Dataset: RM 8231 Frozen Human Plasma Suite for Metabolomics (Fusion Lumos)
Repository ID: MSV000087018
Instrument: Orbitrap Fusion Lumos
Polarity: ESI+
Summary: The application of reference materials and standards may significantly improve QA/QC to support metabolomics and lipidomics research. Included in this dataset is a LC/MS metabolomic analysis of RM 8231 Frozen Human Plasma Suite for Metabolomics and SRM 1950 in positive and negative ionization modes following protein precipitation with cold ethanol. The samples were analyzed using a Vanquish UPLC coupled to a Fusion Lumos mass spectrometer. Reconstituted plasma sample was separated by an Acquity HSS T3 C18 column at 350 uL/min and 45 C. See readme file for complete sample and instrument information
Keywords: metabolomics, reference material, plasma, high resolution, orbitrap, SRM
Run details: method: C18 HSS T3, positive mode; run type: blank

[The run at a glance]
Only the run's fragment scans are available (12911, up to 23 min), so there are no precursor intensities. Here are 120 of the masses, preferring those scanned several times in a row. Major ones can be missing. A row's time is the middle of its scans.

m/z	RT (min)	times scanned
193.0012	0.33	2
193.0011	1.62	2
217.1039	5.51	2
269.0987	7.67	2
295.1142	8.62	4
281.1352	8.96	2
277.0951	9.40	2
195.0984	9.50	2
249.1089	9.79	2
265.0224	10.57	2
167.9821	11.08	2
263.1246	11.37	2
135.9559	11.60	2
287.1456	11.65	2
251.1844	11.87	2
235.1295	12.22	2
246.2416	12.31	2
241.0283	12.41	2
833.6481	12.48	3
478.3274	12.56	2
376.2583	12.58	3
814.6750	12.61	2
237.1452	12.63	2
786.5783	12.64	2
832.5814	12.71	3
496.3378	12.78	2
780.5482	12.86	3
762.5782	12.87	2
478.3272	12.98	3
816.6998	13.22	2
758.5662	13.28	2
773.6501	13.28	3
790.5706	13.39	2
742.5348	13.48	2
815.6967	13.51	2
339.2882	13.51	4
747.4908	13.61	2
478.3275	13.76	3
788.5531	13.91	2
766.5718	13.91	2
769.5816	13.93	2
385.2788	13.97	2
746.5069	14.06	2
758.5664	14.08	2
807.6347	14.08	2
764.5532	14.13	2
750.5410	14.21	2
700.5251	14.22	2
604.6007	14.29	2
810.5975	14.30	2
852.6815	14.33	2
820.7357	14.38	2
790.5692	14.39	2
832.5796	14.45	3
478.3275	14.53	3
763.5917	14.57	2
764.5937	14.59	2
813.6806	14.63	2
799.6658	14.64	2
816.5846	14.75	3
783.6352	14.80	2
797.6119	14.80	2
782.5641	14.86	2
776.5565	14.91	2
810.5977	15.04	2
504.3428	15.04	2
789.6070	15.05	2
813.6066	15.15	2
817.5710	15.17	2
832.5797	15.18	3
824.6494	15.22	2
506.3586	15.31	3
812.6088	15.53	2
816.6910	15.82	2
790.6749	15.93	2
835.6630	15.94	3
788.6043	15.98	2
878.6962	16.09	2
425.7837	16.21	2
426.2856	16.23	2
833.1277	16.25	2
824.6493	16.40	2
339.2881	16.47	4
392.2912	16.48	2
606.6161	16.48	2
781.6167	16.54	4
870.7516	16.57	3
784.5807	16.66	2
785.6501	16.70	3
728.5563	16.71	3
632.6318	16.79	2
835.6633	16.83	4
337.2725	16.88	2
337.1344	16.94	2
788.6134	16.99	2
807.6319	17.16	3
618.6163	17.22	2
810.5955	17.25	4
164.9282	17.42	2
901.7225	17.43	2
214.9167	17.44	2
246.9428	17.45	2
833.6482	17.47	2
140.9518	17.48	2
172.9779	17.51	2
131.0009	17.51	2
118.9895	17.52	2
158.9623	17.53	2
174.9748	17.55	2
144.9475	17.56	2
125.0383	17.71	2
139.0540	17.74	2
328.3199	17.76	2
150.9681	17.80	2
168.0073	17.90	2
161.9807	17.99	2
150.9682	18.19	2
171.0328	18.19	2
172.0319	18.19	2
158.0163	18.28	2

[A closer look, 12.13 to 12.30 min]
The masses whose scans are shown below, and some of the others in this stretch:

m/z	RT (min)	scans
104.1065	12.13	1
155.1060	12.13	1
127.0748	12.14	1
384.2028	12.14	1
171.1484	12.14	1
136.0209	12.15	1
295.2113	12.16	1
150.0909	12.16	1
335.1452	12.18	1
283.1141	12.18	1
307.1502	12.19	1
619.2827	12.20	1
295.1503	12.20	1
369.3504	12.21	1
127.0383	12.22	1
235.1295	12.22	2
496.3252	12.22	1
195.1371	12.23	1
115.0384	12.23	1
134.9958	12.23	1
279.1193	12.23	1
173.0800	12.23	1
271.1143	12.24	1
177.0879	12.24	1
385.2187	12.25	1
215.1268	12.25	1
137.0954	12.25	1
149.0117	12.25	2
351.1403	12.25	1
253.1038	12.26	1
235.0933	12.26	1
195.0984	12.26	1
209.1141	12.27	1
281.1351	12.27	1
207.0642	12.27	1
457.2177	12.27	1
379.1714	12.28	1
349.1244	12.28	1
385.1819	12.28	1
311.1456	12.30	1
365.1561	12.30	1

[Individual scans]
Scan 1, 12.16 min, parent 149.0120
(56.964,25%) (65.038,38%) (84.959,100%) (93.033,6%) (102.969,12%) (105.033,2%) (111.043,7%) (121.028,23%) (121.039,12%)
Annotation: Losses from the precursor: C2H6O to 102.969. No confident formula. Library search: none.

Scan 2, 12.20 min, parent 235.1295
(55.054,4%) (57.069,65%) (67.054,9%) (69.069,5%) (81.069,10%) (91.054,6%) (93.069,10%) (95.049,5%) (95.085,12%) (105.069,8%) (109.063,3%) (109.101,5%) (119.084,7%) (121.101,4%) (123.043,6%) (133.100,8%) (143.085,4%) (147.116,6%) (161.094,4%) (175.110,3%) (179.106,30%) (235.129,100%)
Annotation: The ion is C12H20NaO3+.
Candidates for C12H20O3 [M+Na]+, with the chance of each: Dihydrojasmonic Acid, CCCCCC1C(=O)CCC1CC(=O)O (28%); other (72%)
Assigned peaks: 55.054 = C4H7+; 57.069 = C4H9+; 67.054 = C5H7+; 69.069 = C5H9+; 81.069 = C6H9+; 91.054 = C7H7+; 93.069 = C7H9+; 95.049 = C6H7O+; 95.085 = C7H11+; 105.069 = C8H9+; 109.063 = C7H9O+; 109.101 = C8H13+; 119.084 = C9H11+; 121.101 = C9H13+; 123.043 = C7H7O2+; 133.100 = C10H13+; 143.085 = C11H11+; 147.116 = C11H15+; 161.094 = C11H13O+; 175.110 = C12H15O+; 179.106 = C11H15O2+; 235.129 = C12H20NaO3+ (precursor)

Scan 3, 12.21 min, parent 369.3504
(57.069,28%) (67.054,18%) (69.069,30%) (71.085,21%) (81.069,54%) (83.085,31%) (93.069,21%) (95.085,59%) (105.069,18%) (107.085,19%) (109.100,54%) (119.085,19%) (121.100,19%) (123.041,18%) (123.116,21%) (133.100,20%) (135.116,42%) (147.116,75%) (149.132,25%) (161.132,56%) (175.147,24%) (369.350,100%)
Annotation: The ion is C27H45+. Class: Steroids and steroid derivatives.
Assigned peaks: 57.069 = C4H9+; 67.054 = C5H7+; 69.069 = C5H9+; 71.085 = C5H11+; 81.069 = C6H9+; 83.085 = C6H11+; 93.069 = C7H9+; 95.085 = C7H11+; 105.069 = C8H9+; 107.085 = C8H11+; 109.100 = C8H13+; 119.085 = C9H11+; 121.100 = C9H13+; 123.116 = C9H15+; 133.100 = C10H13+; 135.116 = C10H15+; 147.116 = C11H15+; 149.132 = C11H17+; 161.132 = C12H17+; 175.147 = C13H19+; 369.350 = C27H45+ (precursor)

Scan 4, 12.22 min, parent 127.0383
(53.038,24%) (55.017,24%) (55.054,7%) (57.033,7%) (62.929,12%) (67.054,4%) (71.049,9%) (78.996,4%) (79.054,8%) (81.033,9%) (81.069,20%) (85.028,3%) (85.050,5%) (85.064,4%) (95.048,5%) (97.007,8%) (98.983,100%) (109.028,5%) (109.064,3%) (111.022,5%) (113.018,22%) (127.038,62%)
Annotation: The ion is C6H7O3+. Much of the strong signal is not assigned to this ion.

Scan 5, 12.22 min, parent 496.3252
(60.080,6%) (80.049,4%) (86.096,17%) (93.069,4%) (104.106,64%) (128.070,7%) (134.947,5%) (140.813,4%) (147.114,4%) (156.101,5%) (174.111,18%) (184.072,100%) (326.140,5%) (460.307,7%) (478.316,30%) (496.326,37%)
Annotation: By mass alone: 174.111 C8H16NO3+, 128.070 C6H10NO2+, 104.106 C5H14NO+, 86.096 C5H12N+, 60.080 C3H10N+. Often a marker: 104.106 (choline); isomers are possible. No confident formula. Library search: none.

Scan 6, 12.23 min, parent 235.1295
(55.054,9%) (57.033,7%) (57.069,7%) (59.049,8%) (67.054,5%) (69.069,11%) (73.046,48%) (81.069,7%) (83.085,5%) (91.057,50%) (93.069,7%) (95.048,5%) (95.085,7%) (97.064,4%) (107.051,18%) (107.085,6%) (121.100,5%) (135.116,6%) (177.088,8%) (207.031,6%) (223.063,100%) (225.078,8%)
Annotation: Reads as siloxane background ion.

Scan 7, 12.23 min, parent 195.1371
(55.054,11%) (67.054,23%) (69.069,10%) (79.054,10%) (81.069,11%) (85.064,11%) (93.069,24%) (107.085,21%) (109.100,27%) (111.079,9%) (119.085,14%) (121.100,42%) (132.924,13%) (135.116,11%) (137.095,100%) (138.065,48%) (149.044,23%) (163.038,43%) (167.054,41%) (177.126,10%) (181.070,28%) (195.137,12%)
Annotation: The ion is C12H19O2+.
Candidates for C12H18O2 [M+H]+, with the chance of each: C=C(C)C1CC=C(C)C(OC(C)=O)C1 (25%); 1,8-Naphthalenedione, 8a-ethylperhydro, CCC12C(=O)CCCC1CCCC2=O (6%); other (69%)
Assigned peaks: 55.054 = C4H7+; 67.054 = C5H7+; 69.069 = C5H9+; 79.054 = C6H7+; 81.069 = C6H9+; 85.064 = C5H9O+; 93.069 = C7H9+; 107.085 = C8H11+ (loss of C4H8O2); 109.100 = C8H13+ (loss of C4H6O2); 111.079 = C7H11O+ (loss of C5H8O); 119.085 = C9H11+ (loss of C3H8O2); 121.100 = C9H13+ (loss of C3H6O2); 135.116 = C10H15+ (loss of C2H4O2); 137.095 = C9H13O+ (loss of C3H6O); 177.126 = C12H17O+ (loss of H2O); 195.137 = C12H19O2+ (precursor)

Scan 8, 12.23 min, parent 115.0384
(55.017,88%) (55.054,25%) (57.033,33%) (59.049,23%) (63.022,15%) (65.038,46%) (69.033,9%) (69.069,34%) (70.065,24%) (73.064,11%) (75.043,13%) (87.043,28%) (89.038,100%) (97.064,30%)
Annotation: Losses from the precursor: CO to 87.043, C2H4O2 to 55.017. By mass alone: 87.043 C4H7O2+, 75.043 C3H7O2+, 69.033 C4H5O+, 65.038 C5H5+, 63.022 C5H3+, 59.049 C3H7O+, 57.033 C3H5O+, 55.054 C4H7+, 55.017 C3H3O+. No confident formula. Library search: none.

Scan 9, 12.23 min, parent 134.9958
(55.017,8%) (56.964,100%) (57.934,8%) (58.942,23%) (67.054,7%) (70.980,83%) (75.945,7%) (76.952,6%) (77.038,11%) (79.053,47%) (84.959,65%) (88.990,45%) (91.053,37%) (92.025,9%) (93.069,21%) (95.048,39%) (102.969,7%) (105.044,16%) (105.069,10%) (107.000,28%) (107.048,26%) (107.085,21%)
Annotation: Probably not a sample metabolite as such: calcium adduct ion, CaC2H7O4+.

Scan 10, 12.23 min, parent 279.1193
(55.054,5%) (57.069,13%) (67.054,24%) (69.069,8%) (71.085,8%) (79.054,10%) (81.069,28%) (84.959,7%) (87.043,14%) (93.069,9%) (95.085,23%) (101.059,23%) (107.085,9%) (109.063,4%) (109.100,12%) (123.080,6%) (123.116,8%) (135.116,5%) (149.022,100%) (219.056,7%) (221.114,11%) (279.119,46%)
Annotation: Tentative composition C13H20NaO5+. This spectrum alone may not be enough to confirm it.
Assigned peaks: 55.054 = C4H7+; 57.069 = C4H9+; 67.054 = C5H7+; 69.069 = C5H9+; 71.085 = C5H11+; 79.054 = C6H7+; 81.069 = C6H9+; 87.043 = C4H7O2+; 93.069 = C7H9+; 95.085 = C7H11+; 101.059 = C5H9O2+; 107.085 = C8H11+; 109.063 = C7H9O+; 109.100 = C8H13+; 123.080 = C8H11O+; 123.116 = C9H15+; 135.116 = C10H15+; 149.022 = C8H5O3+; 221.114 = C11H18NaO3+ (loss of C2H2O2); 279.119 = C13H20NaO5+ (precursor)

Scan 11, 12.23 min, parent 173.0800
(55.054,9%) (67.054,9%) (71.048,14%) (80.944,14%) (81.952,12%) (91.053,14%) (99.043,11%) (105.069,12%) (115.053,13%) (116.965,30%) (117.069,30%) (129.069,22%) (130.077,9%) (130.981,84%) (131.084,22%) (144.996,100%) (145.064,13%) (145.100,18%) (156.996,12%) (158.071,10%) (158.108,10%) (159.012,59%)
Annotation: Tentative composition C8H13O4+. This spectrum alone may not be enough to confirm it. Much of the strong signal is not assigned to this ion.

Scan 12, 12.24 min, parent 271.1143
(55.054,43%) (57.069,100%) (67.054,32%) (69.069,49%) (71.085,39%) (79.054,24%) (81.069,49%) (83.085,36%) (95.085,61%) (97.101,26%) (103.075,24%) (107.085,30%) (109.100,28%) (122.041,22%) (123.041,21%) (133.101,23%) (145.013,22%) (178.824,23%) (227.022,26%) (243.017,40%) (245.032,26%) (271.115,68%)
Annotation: By mass alone: 107.085 C8H11+, 103.075 C5H11O2+, 97.101 C7H13+, 95.085 C7H11+, 83.085 C6H11+, 81.069 C6H9+, 79.054 C6H7+, 71.085 C5H11+, 69.069 C5H9+, 67.054 C5H7+, 57.069 C4H9+, 55.054 C4H7+. Candidate ion formulas, none certain: C17H19OS+ 0.12. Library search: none.

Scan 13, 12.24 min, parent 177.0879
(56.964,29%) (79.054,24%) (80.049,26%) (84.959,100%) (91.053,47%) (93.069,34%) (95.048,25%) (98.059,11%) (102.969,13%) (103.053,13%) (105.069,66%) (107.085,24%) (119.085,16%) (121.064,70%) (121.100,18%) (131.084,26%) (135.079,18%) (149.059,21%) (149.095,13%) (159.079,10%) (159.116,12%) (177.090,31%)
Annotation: The ion is C11H13O2+.
Assigned peaks: 79.054 = C6H7+ (loss of C5H6O2); 91.053 = C7H7+ (loss of C4H6O2); 93.069 = C7H9+ (loss of C4H4O2); 95.048 = C6H7O+ (loss of C5H6O); 103.053 = C8H7+ (loss of C3H6O2); 105.069 = C8H9+ (loss of C3H4O2); 107.085 = C8H11+ (loss of C3H2O2); 119.085 = C9H11+ (loss of C2H2O2); 121.064 = C8H9O+ (loss of C3H4O); 121.100 = C9H13+ (loss of C2O2); 131.084 = C10H11+ (loss of CH2O2); 135.079 = C9H11O+ (loss of C2H2O); 149.059 = C9H9O2+ (loss of C2H4); 149.095 = C10H13O+ (loss of CO); 159.079 = C11H11O+ (loss of H2O); 177.090 = C11H13O2+ (precursor)

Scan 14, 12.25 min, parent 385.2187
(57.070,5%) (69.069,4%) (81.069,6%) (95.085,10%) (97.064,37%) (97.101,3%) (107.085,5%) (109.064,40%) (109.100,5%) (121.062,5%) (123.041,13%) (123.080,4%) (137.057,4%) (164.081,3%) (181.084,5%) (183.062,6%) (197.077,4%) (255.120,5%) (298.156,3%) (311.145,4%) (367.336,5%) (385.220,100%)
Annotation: By mass alone: 123.080 C8H11O+, 109.100 C8H13+, 109.064 C7H9O+, 107.085 C8H11+, 97.101 C7H13+, 97.064 C6H9O+, 95.085 C7H11+, 81.069 C6H9+, 69.069 C5H9+, 57.070 C4H9+. Candidate ion formulas, none certain: C18H34NaO7+ 0.15. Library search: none.

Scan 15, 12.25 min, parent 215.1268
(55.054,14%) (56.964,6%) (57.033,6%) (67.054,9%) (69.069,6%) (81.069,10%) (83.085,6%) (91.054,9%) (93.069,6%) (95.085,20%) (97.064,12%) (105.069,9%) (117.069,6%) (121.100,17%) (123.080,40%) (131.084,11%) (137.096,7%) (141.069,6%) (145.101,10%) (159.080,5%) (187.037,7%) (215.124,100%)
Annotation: Losses from the precursor: C5H8O4 to 83.085, C6H10O4 to 69.069. Candidate ion formulas, none certain: C11H19O4+ 0.86. If C11H19O4+: assigned ions: 137.096 C9H13O+, 131.084 C10H11+, 123.080 C8H11O+, 121.100 C9H13+, 117.069 C9H9+, 105.069 C8H9+, 97.064 C6H9O+, 95.085 C7H11+, 93.069 C7H9+, 91.054 C7H7+, 83.085 C6H11+, 81.069 C6H9+, 69.069 C5H9+, 67.054 C5H7+, 57.033 C3H5O+, 55.054 C4H7+. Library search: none. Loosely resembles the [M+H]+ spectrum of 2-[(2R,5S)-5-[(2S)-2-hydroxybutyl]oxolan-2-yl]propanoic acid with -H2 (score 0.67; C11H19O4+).

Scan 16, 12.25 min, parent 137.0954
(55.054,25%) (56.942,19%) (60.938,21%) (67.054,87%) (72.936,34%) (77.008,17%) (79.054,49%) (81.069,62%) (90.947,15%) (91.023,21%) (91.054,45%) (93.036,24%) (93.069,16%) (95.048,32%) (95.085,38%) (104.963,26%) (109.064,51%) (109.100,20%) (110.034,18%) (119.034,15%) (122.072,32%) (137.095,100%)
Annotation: Ion C9H13O+, likely [M+H]+ of C9H12O; structure open.
Assigned peaks: 55.054 = C4H7+ (loss of C5H6O); 67.054 = C5H7+ (loss of C4H6O); 79.054 = C6H7+ (loss of C3H6O); 81.069 = C6H9+ (loss of C3H4O); 91.054 = C7H7+ (loss of C2H6O); 93.069 = C7H9+ (loss of C2H4O); 95.048 = C6H7O+ (loss of C3H6); 95.085 = C7H11+ (loss of C2H2O); 109.064 = C7H9O+ (loss of C2H4); 109.100 = C8H13+ (loss of CO); 122.072 = C8H10O+•; 137.095 = C9H13O+ (precursor)

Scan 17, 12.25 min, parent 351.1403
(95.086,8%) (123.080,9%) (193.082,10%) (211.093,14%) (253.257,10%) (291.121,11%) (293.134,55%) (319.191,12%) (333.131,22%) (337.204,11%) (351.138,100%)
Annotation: Tentative composition C16H24NaO7+.
Candidates for C16H24O7 [M+Na]+, with the chance of each: O=C(O)CC=CCC1C(O)CC(O)C1CCC(=O)CCC(=O)O (34%); other (66%)
Assigned peaks: 123.080 = C8H11O+; 193.082 = C9H14NaO3+; 211.093 = C9H16NaO4+; 291.121 = C16H19O5+; 293.134 = C14H22NaO5+ (loss of C2H2O2); 351.138 = C16H24NaO7+ (precursor)

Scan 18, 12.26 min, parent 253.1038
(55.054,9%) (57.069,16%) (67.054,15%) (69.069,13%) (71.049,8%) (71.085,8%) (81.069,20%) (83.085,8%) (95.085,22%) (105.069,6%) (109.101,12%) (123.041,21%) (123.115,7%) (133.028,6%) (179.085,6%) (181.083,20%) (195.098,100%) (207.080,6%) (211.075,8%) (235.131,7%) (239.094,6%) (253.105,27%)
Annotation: Tentative composition C11H18NaO5+. This ion alone may not settle the call.
Assigned peaks: 55.054 = C4H7+; 57.069 = C4H9+; 67.054 = C5H7+; 69.069 = C5H9+; 71.049 = C4H7O+; 71.085 = C5H11+; 81.069 = C6H9+; 83.085 = C6H11+; 95.085 = C7H11+; 105.069 = C8H9+; 109.101 = C8H13+; 123.041 = C5H8NaO2+; 123.115 = C9H15+; 133.028 = C8H5O2+; 181.083 = C8H14NaO3+ (loss of C3H4O2); 195.098 = C9H16NaO3+ (loss of C2H2O2); 253.105 = C11H18NaO5+ (precursor)

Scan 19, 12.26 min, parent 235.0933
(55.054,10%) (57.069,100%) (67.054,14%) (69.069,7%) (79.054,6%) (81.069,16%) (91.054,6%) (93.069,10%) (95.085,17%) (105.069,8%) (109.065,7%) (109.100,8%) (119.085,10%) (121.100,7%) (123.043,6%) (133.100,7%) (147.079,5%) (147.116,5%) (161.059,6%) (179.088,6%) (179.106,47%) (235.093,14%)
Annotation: Tentative composition C11H16NaO4+.
Assigned peaks: 55.054 = C4H7+; 57.069 = C4H9+; 67.054 = C5H7+; 69.069 = C5H9+; 79.054 = C6H7+; 81.069 = C6H9+; 91.054 = C7H7+; 93.069 = C7H9+; 95.085 = C7H11+; 105.069 = C8H9+; 109.065 = C7H9O+; 109.100 = C8H13+; 119.085 = C9H11+; 121.100 = C9H13+; 123.043 = C7H7O2+; 133.100 = C10H13+; 147.079 = C10H11O+; 161.059 = C10H9O2+; 235.093 = C11H16NaO4+ (precursor)

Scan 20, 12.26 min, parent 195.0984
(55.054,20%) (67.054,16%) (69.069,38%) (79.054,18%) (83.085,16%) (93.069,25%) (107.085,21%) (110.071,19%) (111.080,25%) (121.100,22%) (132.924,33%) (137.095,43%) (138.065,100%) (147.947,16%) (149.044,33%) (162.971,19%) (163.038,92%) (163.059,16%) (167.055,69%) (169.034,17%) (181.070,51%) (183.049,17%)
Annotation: By mass alone: 138.065 C6H8N3O+, 111.080 C7H11O+, 110.071 C5H8N3+, 83.085 C6H11+, 69.069 C5H9+, 67.054 C5H7+, 55.054 C4H7+. Often a marker: 110.071 (histidine immonium); isomers are possible. No confident formula. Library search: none.

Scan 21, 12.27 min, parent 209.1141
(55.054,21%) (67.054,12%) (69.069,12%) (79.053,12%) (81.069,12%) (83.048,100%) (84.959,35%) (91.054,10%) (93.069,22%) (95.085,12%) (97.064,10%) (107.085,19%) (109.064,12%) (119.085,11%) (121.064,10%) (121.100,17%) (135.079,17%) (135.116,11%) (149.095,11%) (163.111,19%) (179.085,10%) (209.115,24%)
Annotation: The ion is C12H17O3+.
Assigned peaks: 55.054 = C4H7+; 67.054 = C5H7+; 69.069 = C5H9+; 79.053 = C6H7+; 81.069 = C6H9+; 83.048 = C5H7O+; 91.054 = C7H7+; 93.069 = C7H9+; 95.085 = C7H11+; 97.064 = C6H9O+; 107.085 = C8H11+; 109.064 = C7H9O+; 119.085 = C9H11+ (loss of C3H6O3); 121.064 = C8H9O+ (loss of C4H8O2); 121.100 = C9H13+ (loss of C3H4O3); 135.079 = C9H11O+ (loss of C3H6O2); 135.116 = C10H15+ (loss of C2H2O3); 149.095 = C10H13O+ (loss of C2H4O2); 163.111 = C11H15O+ (loss of CH2O2); 209.115 = C12H17O3+ (precursor)

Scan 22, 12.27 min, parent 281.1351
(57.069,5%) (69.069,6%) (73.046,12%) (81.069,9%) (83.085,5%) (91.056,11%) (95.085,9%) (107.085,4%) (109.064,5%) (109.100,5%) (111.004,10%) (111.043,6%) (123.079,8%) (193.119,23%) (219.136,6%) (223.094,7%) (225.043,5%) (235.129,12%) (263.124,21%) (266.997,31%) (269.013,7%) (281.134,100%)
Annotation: Tentative composition C13H22NaO5+.
Assigned peaks: 57.069 = C4H9+; 69.069 = C5H9+; 81.069 = C6H9+; 83.085 = C6H11+; 95.085 = C7H11+; 107.085 = C8H11+; 109.064 = C7H9O+; 109.100 = C8H13+; 111.004 = C3H4NaO3+; 111.043 = C6H7O2+; 123.079 = C8H11O+; 193.119 = C10H18NaO2+ (loss of C3H4O3); 235.129 = C12H20NaO3+ (loss of CH2O2); 263.124 = C13H20NaO4+ (loss of H2O); 281.134 = C13H22NaO5+ (precursor)

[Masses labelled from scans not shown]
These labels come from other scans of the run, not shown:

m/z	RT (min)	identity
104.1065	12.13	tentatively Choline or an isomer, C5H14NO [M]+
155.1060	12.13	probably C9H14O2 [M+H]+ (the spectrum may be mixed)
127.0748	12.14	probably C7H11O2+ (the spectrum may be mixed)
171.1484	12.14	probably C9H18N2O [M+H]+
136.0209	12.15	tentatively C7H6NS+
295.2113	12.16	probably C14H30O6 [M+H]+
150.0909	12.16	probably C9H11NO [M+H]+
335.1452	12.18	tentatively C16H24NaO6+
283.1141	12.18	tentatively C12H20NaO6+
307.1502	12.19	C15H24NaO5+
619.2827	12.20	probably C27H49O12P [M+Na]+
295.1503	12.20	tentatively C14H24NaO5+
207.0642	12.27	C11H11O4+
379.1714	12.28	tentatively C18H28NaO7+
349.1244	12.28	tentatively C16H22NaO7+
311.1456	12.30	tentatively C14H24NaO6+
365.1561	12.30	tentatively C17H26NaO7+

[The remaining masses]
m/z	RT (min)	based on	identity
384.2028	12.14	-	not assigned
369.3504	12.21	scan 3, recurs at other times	C27H45+ (perhaps background, or a peak's tail)
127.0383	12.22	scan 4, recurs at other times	probably C6H7O3+ (the spectrum may be mixed) (perhaps background, or a peak's tail)
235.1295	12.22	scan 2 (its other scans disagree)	C12H20NaO3+
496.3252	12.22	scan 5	not assigned
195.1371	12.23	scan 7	C12H19O2+
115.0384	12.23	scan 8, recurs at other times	not assigned (perhaps background, or a peak's tail)
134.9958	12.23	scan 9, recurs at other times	probably a calcium adduct ion (perhaps background, or a peak's tail)
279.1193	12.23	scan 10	tentatively C13H20NaO5+
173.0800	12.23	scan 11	tentatively C8H13O4+ (the spectrum may be mixed)
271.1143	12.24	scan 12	not assigned
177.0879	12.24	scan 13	C11H13O2+
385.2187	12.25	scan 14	not assigned
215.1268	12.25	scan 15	not assigned
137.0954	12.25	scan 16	probably C9H12O [M+H]+
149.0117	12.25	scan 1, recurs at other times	not assigned (perhaps background, or a peak's tail)
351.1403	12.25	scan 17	tentatively C16H24NaO7+
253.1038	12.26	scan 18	tentatively C11H18NaO5+
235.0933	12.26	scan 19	tentatively C11H16NaO4+
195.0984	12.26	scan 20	not assigned
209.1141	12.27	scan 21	C12H17O3+
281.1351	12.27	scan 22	tentatively C13H22NaO5+
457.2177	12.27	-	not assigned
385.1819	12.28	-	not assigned